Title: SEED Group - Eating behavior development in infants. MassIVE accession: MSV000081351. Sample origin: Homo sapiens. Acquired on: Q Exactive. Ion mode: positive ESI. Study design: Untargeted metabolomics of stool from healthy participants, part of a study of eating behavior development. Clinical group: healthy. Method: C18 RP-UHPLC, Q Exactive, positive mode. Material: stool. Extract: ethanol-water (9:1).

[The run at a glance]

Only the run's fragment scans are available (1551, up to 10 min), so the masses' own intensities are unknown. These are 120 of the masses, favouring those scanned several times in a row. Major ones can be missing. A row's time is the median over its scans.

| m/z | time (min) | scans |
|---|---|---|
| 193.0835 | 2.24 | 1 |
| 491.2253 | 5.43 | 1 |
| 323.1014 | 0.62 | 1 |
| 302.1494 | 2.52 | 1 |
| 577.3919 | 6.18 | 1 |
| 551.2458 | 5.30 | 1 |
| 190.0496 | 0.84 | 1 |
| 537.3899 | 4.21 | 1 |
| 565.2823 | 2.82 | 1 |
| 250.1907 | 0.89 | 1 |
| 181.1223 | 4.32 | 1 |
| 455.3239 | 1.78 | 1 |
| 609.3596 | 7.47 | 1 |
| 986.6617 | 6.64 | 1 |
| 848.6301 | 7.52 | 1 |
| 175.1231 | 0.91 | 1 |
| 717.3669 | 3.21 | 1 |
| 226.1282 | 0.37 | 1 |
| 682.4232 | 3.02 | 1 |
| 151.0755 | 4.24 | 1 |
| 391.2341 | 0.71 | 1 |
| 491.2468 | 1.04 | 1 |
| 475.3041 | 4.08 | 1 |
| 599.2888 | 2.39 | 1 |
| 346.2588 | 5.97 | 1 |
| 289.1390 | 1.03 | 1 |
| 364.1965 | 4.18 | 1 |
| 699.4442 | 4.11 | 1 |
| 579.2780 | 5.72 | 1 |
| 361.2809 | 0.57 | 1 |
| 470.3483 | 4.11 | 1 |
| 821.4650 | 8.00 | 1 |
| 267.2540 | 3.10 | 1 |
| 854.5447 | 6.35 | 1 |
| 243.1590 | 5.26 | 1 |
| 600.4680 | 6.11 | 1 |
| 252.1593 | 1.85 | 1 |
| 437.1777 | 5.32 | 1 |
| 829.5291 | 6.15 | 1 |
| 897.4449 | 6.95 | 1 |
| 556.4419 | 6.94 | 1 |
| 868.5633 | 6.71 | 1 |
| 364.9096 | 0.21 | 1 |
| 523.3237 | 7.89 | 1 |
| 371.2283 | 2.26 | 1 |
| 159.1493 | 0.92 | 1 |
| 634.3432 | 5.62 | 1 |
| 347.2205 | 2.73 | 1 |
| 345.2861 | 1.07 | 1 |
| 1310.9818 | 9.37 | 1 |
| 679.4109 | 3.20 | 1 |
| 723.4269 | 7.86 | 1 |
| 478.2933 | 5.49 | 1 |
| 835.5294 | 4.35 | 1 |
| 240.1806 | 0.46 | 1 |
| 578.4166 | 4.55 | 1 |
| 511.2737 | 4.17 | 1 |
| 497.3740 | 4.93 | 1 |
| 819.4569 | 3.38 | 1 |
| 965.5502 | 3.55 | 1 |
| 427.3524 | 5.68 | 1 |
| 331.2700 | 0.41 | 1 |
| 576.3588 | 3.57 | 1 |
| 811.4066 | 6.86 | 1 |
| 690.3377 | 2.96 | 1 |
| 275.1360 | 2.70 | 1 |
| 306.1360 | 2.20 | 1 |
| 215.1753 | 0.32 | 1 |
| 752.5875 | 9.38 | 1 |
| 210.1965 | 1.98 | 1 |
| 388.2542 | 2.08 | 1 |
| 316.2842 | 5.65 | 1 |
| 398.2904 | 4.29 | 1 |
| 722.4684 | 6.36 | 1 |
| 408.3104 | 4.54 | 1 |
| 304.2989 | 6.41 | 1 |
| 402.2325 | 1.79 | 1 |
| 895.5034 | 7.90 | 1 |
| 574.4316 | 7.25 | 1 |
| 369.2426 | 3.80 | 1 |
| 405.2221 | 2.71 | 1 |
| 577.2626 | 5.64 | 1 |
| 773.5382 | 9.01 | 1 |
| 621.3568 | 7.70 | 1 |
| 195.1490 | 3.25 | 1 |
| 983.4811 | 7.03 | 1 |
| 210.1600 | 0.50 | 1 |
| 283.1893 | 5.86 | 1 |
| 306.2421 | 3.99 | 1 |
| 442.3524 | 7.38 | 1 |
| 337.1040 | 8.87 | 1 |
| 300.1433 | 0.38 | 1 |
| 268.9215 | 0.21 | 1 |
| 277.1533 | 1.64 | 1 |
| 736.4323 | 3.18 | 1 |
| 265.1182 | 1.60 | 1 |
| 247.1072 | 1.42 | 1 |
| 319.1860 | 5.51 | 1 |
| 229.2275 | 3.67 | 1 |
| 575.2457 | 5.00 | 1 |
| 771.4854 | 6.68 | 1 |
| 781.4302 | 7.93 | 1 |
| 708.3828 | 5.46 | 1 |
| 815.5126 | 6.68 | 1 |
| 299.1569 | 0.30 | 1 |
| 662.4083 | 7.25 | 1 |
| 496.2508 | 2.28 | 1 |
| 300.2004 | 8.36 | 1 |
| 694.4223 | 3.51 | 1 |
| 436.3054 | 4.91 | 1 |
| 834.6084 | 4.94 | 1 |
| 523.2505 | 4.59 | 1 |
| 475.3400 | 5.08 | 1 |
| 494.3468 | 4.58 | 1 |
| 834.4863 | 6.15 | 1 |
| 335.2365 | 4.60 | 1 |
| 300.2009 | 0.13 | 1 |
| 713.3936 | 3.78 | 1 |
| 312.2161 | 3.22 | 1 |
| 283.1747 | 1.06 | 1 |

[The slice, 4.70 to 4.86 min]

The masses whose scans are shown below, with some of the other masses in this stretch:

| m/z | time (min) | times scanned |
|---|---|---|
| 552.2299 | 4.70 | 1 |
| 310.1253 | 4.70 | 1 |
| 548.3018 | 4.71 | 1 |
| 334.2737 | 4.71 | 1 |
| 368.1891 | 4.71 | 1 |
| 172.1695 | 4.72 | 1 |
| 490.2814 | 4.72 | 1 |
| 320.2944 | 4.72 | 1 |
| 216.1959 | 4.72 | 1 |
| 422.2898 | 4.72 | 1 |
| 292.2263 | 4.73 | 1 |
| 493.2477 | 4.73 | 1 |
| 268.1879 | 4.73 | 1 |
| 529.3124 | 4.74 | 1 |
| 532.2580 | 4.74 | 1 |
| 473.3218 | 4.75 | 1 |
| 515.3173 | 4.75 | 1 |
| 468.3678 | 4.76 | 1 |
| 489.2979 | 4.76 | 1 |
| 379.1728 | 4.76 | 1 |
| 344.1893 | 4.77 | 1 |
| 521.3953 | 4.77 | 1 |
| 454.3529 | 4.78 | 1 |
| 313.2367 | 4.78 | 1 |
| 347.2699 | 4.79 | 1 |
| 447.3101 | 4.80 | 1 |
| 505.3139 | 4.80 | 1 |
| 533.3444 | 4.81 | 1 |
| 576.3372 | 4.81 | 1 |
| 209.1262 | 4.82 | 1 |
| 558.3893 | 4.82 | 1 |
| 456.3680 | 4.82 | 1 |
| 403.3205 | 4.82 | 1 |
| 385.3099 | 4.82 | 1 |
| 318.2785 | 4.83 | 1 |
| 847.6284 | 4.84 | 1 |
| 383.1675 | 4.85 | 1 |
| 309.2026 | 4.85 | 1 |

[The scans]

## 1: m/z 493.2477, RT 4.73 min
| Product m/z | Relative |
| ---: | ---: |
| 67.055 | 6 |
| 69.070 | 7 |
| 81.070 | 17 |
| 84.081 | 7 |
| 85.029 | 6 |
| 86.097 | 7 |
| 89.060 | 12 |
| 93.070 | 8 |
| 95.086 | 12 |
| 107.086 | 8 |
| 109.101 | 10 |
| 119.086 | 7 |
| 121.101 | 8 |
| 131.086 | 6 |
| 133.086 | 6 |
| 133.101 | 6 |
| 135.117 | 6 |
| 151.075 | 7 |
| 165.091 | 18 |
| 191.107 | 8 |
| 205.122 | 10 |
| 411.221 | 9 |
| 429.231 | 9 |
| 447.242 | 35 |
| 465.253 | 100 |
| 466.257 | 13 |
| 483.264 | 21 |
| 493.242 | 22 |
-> Precursor loses CO to 465.253, CH2O2 to 447.242. Formula candidates: C32H33N2O3+ 0.72. The first would be C32H32N2O3 as [M+H]+. Under C32H33N2O3+: fragments: 465.253 C31H33N2O2+, 447.242 C31H31N2O+, 429.231 C31H29N2+, 205.122 C13H17O2+, 191.107 C12H15O2+, 165.091 C10H13O2+, 151.075 C9H11O2+, 135.117 C10H15+, 131.086 C10H11+, 121.101 C9H13+, 119.086 C9H11+, 109.101 C8H13+, 107.086 C8H11+, 95.086 C7H11+, 93.070 C7H9+, 86.097 C5H12N+, 85.029 C4H5O2+, 84.081 C5H10N+, 81.070 C6H9+, 69.070 C5H9+, 67.055 C5H7+. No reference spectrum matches.

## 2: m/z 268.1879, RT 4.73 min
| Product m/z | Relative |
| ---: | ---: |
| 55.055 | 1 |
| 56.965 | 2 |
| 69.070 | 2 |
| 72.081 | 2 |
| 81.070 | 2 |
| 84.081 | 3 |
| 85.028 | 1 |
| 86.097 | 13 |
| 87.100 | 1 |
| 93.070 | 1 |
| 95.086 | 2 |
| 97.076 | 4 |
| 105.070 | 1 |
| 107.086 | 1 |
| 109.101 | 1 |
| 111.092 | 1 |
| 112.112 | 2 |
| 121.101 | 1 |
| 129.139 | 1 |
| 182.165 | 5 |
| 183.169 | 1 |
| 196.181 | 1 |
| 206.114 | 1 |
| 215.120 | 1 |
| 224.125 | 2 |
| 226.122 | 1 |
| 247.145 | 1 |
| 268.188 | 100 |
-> Likely formula C13H27NO3 ([M+Na]+, ion C13H27NNaO3+). This ion alone may not settle the call. Estimated probability 0.90.
Fragment ions: 55.055 = C4H7+; 69.070 = C5H9+ (loss of C8H18NNaO3); 72.081 = C4H10N+ (loss of C9H17NaO3); 81.070 = C6H9+; 84.081 = C5H10N+ (loss of C8H17NaO3); 85.028 = C4H5O2+; 86.097 = C5H12N+ (loss of C8H15NaO3); 93.070 = C7H9+; 95.086 = C7H11+; 105.070 = C8H9+; 107.086 = C8H11+; 109.101 = C8H13+; 112.112 = C7H14N+ (loss of C6H13NaO3); 121.101 = C9H13+; 268.188 = precursor

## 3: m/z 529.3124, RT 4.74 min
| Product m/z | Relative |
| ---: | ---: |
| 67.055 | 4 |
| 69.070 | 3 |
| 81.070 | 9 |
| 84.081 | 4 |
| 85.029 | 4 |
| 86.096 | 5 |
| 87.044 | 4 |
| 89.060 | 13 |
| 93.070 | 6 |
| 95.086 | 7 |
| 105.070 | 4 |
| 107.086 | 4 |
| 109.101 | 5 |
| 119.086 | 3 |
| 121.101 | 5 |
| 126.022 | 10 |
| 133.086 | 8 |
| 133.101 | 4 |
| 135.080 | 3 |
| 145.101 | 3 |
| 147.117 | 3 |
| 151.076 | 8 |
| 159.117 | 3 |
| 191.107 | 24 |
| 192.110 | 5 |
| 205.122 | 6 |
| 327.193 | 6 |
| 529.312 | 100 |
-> By mass alone: 159.117 C12H15+, 147.117 C11H15+, 145.101 C11H13+, 135.080 C9H11O+, 121.101 C9H13+, 119.086 C9H11+, 109.101 C8H13+, 107.086 C8H11+, 105.070 C8H9+, 95.086 C7H11+, 93.070 C7H9+, 89.060 C4H9O2+, 87.044 C4H7O2+, 86.096 C5H12N+, 85.029 C4H5O2+, 84.081 C5H10N+, 81.070 C6H9+, 69.070 C5H9+, 67.055 C5H7+. Formula: undetermined. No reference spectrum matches.

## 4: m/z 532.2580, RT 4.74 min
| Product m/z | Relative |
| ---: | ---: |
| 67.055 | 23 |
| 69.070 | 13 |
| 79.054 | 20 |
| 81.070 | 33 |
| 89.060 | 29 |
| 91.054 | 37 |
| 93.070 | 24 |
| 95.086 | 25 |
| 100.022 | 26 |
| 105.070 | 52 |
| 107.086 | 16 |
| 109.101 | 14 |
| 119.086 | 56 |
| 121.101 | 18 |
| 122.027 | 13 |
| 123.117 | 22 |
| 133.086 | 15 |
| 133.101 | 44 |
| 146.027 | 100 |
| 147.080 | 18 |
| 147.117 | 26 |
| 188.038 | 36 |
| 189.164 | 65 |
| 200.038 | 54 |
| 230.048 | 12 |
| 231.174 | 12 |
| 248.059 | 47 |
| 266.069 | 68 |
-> Tentative composition C25H42NO9S+. Estimated probability 0.64.
Fragment ions: 67.055 = C5H7+; 69.070 = C5H9+; 79.054 = C6H7+; 81.070 = C6H9+; 89.060 = C4H9O2+; 91.054 = C7H7+; 93.070 = C7H9+; 95.086 = C7H11+; 100.022 = C4H6NS+; 105.070 = C8H9+; 107.086 = C8H11+; 109.101 = C8H13+; 119.086 = C9H11+; 121.101 = C9H13+; 122.027 = C3H8NO2S+; 123.117 = C9H15+; 146.027 = C5H8NO2S+; 147.080 = C10H11O+; 147.117 = C11H15+; 188.038 = C7H10NO3S+; 189.164 = C14H21+; 200.038 = C8H10NO3S+; 230.048 = C9H12NO4S+; 231.174 = C16H23O+; 248.059 = C9H14NO5S+; 266.069 = C9H16NO6S+

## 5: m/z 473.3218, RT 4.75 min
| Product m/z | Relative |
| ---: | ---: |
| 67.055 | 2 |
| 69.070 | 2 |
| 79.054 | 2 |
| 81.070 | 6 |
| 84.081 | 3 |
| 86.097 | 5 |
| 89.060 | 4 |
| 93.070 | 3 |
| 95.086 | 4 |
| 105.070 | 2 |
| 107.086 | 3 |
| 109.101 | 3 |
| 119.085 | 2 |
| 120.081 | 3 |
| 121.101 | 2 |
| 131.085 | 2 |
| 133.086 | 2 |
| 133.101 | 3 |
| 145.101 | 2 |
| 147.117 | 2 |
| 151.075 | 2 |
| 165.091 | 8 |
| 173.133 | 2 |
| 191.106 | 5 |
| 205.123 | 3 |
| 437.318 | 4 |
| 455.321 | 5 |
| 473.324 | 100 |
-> By mass alone: 173.133 C13H17+, 147.117 C11H15+, 145.101 C11H13+, 131.085 C10H11+, 121.101 C9H13+, 120.081 C8H10N+, 119.085 C9H11+, 109.101 C8H13+, 107.086 C8H11+, 105.070 C8H9+, 95.086 C7H11+, 93.070 C7H9+, 89.060 C4H9O2+, 86.097 C5H12N+, 84.081 C5H10N+, 81.070 C6H9+, 79.054 C6H7+, 69.070 C5H9+, 67.055 C5H7+. Formula: undetermined. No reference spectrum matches.

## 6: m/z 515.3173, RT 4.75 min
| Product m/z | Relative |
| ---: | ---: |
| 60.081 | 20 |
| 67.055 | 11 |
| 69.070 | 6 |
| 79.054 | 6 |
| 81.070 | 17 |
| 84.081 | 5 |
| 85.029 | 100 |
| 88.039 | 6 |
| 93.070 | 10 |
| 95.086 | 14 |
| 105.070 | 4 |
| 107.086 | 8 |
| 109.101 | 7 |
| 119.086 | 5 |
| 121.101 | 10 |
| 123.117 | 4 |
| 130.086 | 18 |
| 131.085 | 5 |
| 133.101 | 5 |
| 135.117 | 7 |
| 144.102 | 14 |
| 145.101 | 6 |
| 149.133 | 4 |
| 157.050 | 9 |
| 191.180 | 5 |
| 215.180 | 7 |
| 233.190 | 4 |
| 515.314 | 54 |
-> By mass alone: 157.050 C7H9O4+, 145.101 C11H13+, 144.102 C7H14NO2+, 135.117 C10H15+, 130.086 C6H12NO2+, 121.101 C9H13+, 119.086 C9H11+, 109.101 C8H13+, 107.086 C8H11+, 95.086 C7H11+, 93.070 C7H9+, 88.039 C3H6NO2+, 85.029 C4H5O2+, 81.070 C6H9+, 79.054 C6H7+, 69.070 C5H9+, 67.055 C5H7+, 60.081 C3H10N+. Formula: undetermined. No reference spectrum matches.

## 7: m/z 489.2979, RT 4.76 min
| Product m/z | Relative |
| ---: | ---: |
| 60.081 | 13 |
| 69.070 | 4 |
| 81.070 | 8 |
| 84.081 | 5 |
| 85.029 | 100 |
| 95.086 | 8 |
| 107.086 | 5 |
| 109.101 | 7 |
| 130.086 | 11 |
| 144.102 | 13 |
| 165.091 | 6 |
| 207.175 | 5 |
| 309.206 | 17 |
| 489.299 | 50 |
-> By mass alone: 144.102 C7H14NO2+, 130.086 C6H12NO2+, 109.101 C8H13+, 95.086 C7H11+, 85.029 C4H5O2+, 84.081 C5H10N+, 81.070 C6H9+, 60.081 C3H10N+. Formula: undetermined. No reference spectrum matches.

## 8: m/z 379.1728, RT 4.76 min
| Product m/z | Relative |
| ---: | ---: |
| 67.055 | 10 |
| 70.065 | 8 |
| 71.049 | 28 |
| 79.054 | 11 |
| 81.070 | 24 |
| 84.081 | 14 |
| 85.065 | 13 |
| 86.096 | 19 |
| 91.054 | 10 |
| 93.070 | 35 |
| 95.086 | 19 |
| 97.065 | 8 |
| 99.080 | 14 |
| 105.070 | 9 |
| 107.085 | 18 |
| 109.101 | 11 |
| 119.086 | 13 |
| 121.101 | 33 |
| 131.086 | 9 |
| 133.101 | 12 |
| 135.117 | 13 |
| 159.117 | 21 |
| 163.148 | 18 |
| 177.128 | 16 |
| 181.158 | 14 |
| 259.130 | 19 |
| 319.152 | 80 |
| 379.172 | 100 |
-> Precursor loses C2H4O2 to 319.152. By mass alone: 163.148 C12H19+, 159.117 C12H15+, 135.117 C10H15+, 131.086 C10H11+, 121.101 C9H13+, 119.086 C9H11+, 109.101 C8H13+, 107.085 C8H11+, 105.070 C8H9+, 99.080 C6H11O+, 95.086 C7H11+, 93.070 C7H9+, 91.054 C7H7+, 86.096 C5H12N+, 85.065 C5H9O+, 84.081 C5H10N+, 81.070 C6H9+, 79.054 C6H7+, 71.049 C4H7O+, 70.065 C4H8N+, 67.055 C5H7+. Formula: undetermined. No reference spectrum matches.

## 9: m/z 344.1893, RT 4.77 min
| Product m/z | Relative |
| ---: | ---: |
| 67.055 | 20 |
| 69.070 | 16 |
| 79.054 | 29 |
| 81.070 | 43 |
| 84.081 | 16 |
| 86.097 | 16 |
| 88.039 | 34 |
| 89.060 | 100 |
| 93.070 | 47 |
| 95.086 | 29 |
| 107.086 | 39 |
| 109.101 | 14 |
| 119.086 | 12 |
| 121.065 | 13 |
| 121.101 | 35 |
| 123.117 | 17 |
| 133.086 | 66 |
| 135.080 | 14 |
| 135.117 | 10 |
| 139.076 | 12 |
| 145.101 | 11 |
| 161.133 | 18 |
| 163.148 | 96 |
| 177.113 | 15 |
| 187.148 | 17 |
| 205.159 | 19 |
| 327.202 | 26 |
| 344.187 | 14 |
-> Tentative composition C17H30NO4S+. Estimated probability 0.63.
Fragment ions: 67.055 = C5H7+; 69.070 = C5H9+; 79.054 = C6H7+; 81.070 = C6H9+; 84.081 = C5H10N+; 86.097 = C5H12N+; 88.039 = C3H6NO2+; 93.070 = C7H9+; 95.086 = C7H11+; 107.086 = C8H11+; 109.101 = C8H13+; 119.086 = C9H11+; 121.065 = C8H9O+; 121.101 = C9H13+; 123.117 = C9H15+; 135.080 = C9H11O+; 135.117 = C10H15+; 139.076 = C8H11O2+; 145.101 = C11H13+; 161.133 = C12H17+ (loss of C5H13NO4S); 163.148 = C12H19+ (loss of C5H11NO4S); 187.148 = C14H19+; 205.159 = C14H21O+ (loss of C3H9NO3S); 344.187 = precursor

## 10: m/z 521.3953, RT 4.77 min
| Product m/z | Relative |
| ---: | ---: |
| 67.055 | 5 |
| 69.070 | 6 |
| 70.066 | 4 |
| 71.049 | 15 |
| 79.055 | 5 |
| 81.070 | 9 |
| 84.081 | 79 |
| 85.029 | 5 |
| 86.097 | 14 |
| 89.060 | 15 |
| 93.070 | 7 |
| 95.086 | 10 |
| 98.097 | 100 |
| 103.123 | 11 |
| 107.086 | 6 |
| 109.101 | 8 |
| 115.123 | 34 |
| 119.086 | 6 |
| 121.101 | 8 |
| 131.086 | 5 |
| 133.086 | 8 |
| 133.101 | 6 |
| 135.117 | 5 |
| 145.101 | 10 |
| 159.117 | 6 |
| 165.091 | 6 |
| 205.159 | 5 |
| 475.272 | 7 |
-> Tentative composition C30H53N2O5+. Estimated probability 0.81.
Fragment ions: 67.055 = C5H7+; 69.070 = C5H9+; 70.066 = C4H8N+; 71.049 = C4H7O+; 79.055 = C6H7+; 81.070 = C6H9+; 84.081 = C5H10N+; 85.029 = C4H5O2+; 86.097 = C5H12N+; 93.070 = C7H9+; 95.086 = C7H11+; 98.097 = C6H12N+; 103.123 = C5H15N2+; 107.086 = C8H11+; 109.101 = C8H13+; 115.123 = C6H15N2+; 119.086 = C9H11+; 121.101 = C9H13+; 131.086 = C10H11+; 135.117 = C10H15+; 145.101 = C11H13+; 159.117 = C12H15+; 165.091 = C10H13O2+; 205.159 = C14H21O+

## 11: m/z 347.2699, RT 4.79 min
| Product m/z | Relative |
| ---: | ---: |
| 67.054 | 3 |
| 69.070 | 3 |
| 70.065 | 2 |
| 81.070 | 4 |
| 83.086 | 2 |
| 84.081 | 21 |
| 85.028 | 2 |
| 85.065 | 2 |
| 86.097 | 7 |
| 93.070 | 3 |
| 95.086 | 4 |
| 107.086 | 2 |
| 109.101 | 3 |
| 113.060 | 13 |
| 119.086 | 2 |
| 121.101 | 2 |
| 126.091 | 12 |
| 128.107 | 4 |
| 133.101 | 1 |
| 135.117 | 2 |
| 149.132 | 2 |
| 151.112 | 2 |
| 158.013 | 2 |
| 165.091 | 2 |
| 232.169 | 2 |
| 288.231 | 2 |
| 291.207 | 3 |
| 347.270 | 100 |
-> Precursor loses C4H8 to 291.207. By mass alone: 151.112 C10H15O+, 149.132 C11H17+, 135.117 C10H15+, 128.107 C7H14NO+, 126.091 C7H12NO+, 121.101 C9H13+, 119.086 C9H11+, 113.060 C6H9O2+, 109.101 C8H13+, 107.086 C8H11+, 95.086 C7H11+, 93.070 C7H9+, 86.097 C5H12N+, 85.065 C5H9O+, 85.028 C4H5O2+, 84.081 C5H10N+, 83.086 C6H11+, 81.070 C6H9+, 70.065 C4H8N+, 69.070 C5H9+, 67.054 C5H7+. Formula candidates: C21H35N2O2+ 0.28. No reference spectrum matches.

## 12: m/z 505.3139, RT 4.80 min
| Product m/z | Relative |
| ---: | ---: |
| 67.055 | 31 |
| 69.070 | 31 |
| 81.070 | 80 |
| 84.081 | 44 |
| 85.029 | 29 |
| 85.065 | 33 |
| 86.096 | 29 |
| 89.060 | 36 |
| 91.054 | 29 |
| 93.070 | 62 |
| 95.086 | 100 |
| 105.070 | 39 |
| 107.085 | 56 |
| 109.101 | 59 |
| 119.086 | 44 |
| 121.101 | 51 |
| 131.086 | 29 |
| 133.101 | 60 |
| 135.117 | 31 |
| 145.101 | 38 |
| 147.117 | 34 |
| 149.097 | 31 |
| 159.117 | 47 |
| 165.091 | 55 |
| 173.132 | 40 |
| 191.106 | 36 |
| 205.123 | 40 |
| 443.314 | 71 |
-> By mass alone: 173.132 C13H17+, 159.117 C12H15+, 149.097 C10H13O+, 147.117 C11H15+, 145.101 C11H13+, 135.117 C10H15+, 131.086 C10H11+, 121.101 C9H13+, 119.086 C9H11+, 109.101 C8H13+, 107.085 C8H11+, 105.070 C8H9+, 95.086 C7H11+, 93.070 C7H9+, 91.054 C7H7+, 89.060 C4H9O2+, 86.096 C5H12N+, 85.065 C5H9O+, 85.029 C4H5O2+, 84.081 C5H10N+, 81.070 C6H9+, 69.070 C5H9+, 67.055 C5H7+. Formula: undetermined. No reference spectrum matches.

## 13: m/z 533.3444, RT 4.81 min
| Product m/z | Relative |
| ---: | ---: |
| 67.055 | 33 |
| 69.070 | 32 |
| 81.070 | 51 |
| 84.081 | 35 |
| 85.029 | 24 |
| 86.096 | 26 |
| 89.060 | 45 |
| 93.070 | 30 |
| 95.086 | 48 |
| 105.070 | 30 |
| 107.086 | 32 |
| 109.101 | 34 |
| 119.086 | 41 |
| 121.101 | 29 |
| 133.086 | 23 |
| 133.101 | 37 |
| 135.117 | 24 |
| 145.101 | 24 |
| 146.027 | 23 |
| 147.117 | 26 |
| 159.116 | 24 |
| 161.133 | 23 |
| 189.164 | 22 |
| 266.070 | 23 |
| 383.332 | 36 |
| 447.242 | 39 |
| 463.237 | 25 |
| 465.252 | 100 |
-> By mass alone: 161.133 C12H17+, 159.116 C12H15+, 147.117 C11H15+, 145.101 C11H13+, 135.117 C10H15+, 121.101 C9H13+, 119.086 C9H11+, 109.101 C8H13+, 107.086 C8H11+, 105.070 C8H9+, 95.086 C7H11+, 93.070 C7H9+, 89.060 C4H9O2+, 86.096 C5H12N+, 85.029 C4H5O2+, 84.081 C5H10N+, 81.070 C6H9+, 69.070 C5H9+, 67.055 C5H7+. Formula: undetermined. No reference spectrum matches.

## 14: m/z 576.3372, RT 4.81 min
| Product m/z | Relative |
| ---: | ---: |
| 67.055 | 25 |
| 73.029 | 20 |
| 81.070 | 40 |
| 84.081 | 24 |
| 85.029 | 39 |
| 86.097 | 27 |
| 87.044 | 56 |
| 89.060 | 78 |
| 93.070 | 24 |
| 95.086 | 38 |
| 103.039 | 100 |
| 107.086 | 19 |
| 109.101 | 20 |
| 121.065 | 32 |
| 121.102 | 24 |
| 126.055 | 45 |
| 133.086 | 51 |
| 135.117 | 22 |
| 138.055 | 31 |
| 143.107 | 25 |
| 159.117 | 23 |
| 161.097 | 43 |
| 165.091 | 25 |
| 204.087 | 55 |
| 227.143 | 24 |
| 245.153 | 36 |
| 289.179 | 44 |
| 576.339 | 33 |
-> Formula candidates: C28H50NO11+ 0.74. Under C28H50NO11+: fragment formulas: 289.179 C18H25O3+, 245.153 C16H21O2+, 227.143 C16H19O+, 204.087 C8H14NO5+, 165.091 C10H13O2+, 161.097 C11H13O+, 159.117 C12H15+, 143.107 C8H15O2+, 135.117 C10H15+, 121.102 C9H13+, 121.065 C8H9O+, 109.101 C8H13+, 107.086 C8H11+, 103.039 C4H7O3+, 95.086 C7H11+, 93.070 C7H9+, 89.060 C4H9O2+, 87.044 C4H7O2+, 85.029 C4H5O2+, 81.070 C6H9+, 73.029 C3H5O2+, 67.055 C5H7+. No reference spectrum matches.

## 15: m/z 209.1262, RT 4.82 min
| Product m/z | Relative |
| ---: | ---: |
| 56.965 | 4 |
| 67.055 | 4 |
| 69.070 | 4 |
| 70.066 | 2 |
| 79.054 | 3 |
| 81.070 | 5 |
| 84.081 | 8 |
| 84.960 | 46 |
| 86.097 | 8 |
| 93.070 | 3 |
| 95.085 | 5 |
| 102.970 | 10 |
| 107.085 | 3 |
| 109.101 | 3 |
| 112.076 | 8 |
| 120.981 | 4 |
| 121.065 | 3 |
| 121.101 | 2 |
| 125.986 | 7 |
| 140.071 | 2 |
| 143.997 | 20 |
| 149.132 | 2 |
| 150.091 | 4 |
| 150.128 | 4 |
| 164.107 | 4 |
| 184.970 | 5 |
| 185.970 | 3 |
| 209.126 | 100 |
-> Tentative composition C9H18N2NaO2+. A better scan would help confirm this.

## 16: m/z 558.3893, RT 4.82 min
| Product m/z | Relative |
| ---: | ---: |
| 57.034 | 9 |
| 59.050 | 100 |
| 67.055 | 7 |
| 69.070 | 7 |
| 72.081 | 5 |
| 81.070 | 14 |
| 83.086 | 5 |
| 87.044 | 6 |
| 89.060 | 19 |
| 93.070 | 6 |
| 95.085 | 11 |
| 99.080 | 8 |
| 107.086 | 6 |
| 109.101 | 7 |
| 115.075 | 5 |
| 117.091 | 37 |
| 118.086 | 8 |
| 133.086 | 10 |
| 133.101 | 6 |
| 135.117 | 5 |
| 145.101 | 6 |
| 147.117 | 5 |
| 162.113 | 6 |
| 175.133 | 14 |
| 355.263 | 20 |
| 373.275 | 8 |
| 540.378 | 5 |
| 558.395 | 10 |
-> Tentative composition C32H52N3O5+. Estimated probability 0.82.
Fragment ions: 57.034 = C3H5O+; 59.050 = C3H7O+; 67.055 = C5H7+; 69.070 = C5H9+; 72.081 = C4H10N+; 81.070 = C6H9+; 83.086 = C6H11+; 87.044 = C4H7O2+; 93.070 = C7H9+; 95.085 = C7H11+; 99.080 = C6H11O+; 107.086 = C8H11+; 109.101 = C8H13+; 115.075 = C6H11O2+; 117.091 = C6H13O2+; 118.086 = C5H12NO2+; 135.117 = C10H15+; 145.101 = C11H13+; 147.117 = C11H15+; 162.113 = C7H16NO3+; 175.133 = C9H19O3+; 355.263 = C24H35O2+; 373.275 = C24H37O3+ (loss of C8H15N3O2); 540.378 = C32H50N3O4+ (loss of H2O); 558.395 = precursor

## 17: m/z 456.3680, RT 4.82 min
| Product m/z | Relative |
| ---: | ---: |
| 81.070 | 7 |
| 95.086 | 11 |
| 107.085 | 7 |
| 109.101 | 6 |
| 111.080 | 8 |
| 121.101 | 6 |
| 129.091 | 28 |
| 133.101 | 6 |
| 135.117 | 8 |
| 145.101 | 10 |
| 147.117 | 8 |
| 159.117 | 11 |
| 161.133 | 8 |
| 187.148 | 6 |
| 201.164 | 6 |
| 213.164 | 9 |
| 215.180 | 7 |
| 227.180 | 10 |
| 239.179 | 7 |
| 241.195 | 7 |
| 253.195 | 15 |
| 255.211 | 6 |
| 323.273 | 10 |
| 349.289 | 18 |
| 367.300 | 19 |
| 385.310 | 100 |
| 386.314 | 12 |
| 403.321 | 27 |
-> Tentatively CC(O)C(O)CCC(C)C1CCC2C3C(O)CC4CC(O)CCC4(C)C3CC(O)C12C or a related isomer (C26H46O5, [M+NH4]+). Estimated probability 0.52. Class: Steroids and steroid derivatives.
Fragment ions: 81.070 = C6H9+; 95.086 = C7H11+; 107.085 = C8H11+; 109.101 = C8H13+; 111.080 = C7H11O+; 121.101 = C9H13+; 129.091 = C7H13O2+; 135.117 = C10H15+; 145.101 = C11H13+; 147.117 = C11H15+; 159.117 = C12H15+; 161.133 = C12H17+; 187.148 = C14H19+; 201.164 = C15H21+; 213.164 = C16H21+; 215.180 = C16H23+; 227.180 = C17H23+; 239.179 = C18H23+; 241.195 = C18H25+; 323.273 = C24H35+; 367.300 = C26H39O+; 385.310 = C26H41O2+; 403.321 = C26H43O3+ (loss of 2 H2O + NH3)
Ranked candidates for C26H46O5 [M+NH4]+: CC(O)C(O)CCC(C)C1CCC2C3C(O)CC4CC(O)CCC4(C)C3CC(O)C12C, p=22%; CC(CCC(O)CCO)C1CCC2C3C(O)CC4CC(O)CCC4(C)C3CC(O)C12C, p=13%; none of these, p=65%

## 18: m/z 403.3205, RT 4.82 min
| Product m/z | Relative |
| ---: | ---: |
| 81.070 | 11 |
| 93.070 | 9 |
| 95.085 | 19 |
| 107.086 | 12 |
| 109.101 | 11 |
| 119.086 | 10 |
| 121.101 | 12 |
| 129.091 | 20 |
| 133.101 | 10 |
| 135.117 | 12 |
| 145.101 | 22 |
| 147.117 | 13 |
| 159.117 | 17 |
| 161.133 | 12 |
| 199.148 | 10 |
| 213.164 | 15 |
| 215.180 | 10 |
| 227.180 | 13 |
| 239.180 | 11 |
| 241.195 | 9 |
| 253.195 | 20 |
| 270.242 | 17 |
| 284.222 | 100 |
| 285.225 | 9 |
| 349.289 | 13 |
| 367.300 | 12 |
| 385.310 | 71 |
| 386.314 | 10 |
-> Appears at about the same time as scan 17, and the two masses fit one molecule, C26H46O5, as [M+NH4]+ there and [M+H-2H2O]+ here. So this ion is probably C26H43O3+.
Fragment ions: 81.070 = C6H9+; 93.070 = C7H9+; 95.085 = C7H11+; 107.086 = C8H11+; 109.101 = C8H13+; 119.086 = C9H11+; 121.101 = C9H13+; 129.091 = C7H13O2+; 135.117 = C10H15+; 145.101 = C11H13+; 147.117 = C11H15+; 159.117 = C12H15+; 161.133 = C12H17+; 199.148 = C15H19+; 213.164 = C16H21+ (loss of C10H22O3); 215.180 = C16H23+ (loss of C10H20O3); 227.180 = C17H23+ (loss of C9H20O3); 241.195 = C18H25+ (loss of C8H18O3); 349.289 = C26H37+ (loss of 3 H2O); 367.300 = C26H39O+ (loss of 2 H2O); 385.310 = C26H41O2+ (loss of H2O)
Ranked candidates for C26H46O5 [M+H-2H2O]+: CC(CCC(O)CCO)C1CCC2C3C(O)CC4CC(O)CCC4(C)C3CC(O)C12C, p=8%; CC(O)C(O)CCC(C)C1CCC2C3C(O)CC4CC(O)CCC4(C)C3CC(O)C12C, p=3%; none of these, p=89%

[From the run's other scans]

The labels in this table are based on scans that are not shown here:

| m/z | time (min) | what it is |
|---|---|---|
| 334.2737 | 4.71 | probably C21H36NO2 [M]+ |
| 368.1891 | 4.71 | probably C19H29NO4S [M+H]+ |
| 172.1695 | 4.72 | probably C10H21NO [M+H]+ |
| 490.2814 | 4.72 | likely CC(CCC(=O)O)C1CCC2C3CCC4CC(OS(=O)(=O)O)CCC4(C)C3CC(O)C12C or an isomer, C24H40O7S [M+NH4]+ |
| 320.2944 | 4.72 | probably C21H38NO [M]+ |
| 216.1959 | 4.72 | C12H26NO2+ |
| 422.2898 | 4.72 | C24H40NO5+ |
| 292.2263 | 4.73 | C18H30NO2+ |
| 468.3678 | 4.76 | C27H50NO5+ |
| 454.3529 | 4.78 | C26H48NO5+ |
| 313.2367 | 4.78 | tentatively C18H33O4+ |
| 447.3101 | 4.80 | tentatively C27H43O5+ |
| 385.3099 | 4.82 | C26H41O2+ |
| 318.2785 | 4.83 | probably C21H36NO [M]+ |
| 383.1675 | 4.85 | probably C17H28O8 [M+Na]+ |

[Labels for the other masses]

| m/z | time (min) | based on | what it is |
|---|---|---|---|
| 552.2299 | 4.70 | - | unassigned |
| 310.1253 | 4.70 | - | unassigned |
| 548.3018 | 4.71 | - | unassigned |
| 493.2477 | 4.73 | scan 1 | unassigned |
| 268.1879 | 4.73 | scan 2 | probably C13H27NO3 [M+Na]+ |
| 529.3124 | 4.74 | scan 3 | unassigned |
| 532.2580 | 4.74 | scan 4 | tentatively C25H42NO9S+ |
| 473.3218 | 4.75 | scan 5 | unassigned |
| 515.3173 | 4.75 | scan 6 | unassigned |
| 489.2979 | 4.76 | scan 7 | unassigned |
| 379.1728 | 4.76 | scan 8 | unassigned |
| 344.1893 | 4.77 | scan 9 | tentatively C17H30NO4S+ |
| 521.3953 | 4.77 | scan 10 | tentatively C30H53N2O5+ |
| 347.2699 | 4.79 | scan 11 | unassigned |
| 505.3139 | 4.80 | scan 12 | unassigned |
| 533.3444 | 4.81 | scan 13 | unassigned |
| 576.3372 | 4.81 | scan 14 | unassigned |
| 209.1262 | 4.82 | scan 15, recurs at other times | tentatively C9H18N2NaO2+ (perhaps background, or a peak's tail) |
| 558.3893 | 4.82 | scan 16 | tentatively C32H52N3O5+ |
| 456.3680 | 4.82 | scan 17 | tentatively CC(O)C(O)CCC(C)C1CCC2C3C(O)CC4CC(O)CCC4(C)C3CC(O)C12C or an isomer, C26H46O5 [M+NH4]+ |
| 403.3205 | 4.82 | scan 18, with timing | probably [M+H-2H2O]+ of the molecule that gives 456.3680 (C26H46O5) |
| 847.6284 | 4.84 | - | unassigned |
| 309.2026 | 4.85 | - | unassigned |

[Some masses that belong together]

- At 4.82 min, 2 masses probably come from one molecule, tentatively CC(O)C(O)CCC(C)C1CCC2C3C(O)CC4CC(O)CCC4(C)C3CC(O)C12C or an isomer (C26H46O5): 456.3680 [M+NH4]+ and 403.3205 [M+H-2H2O]+.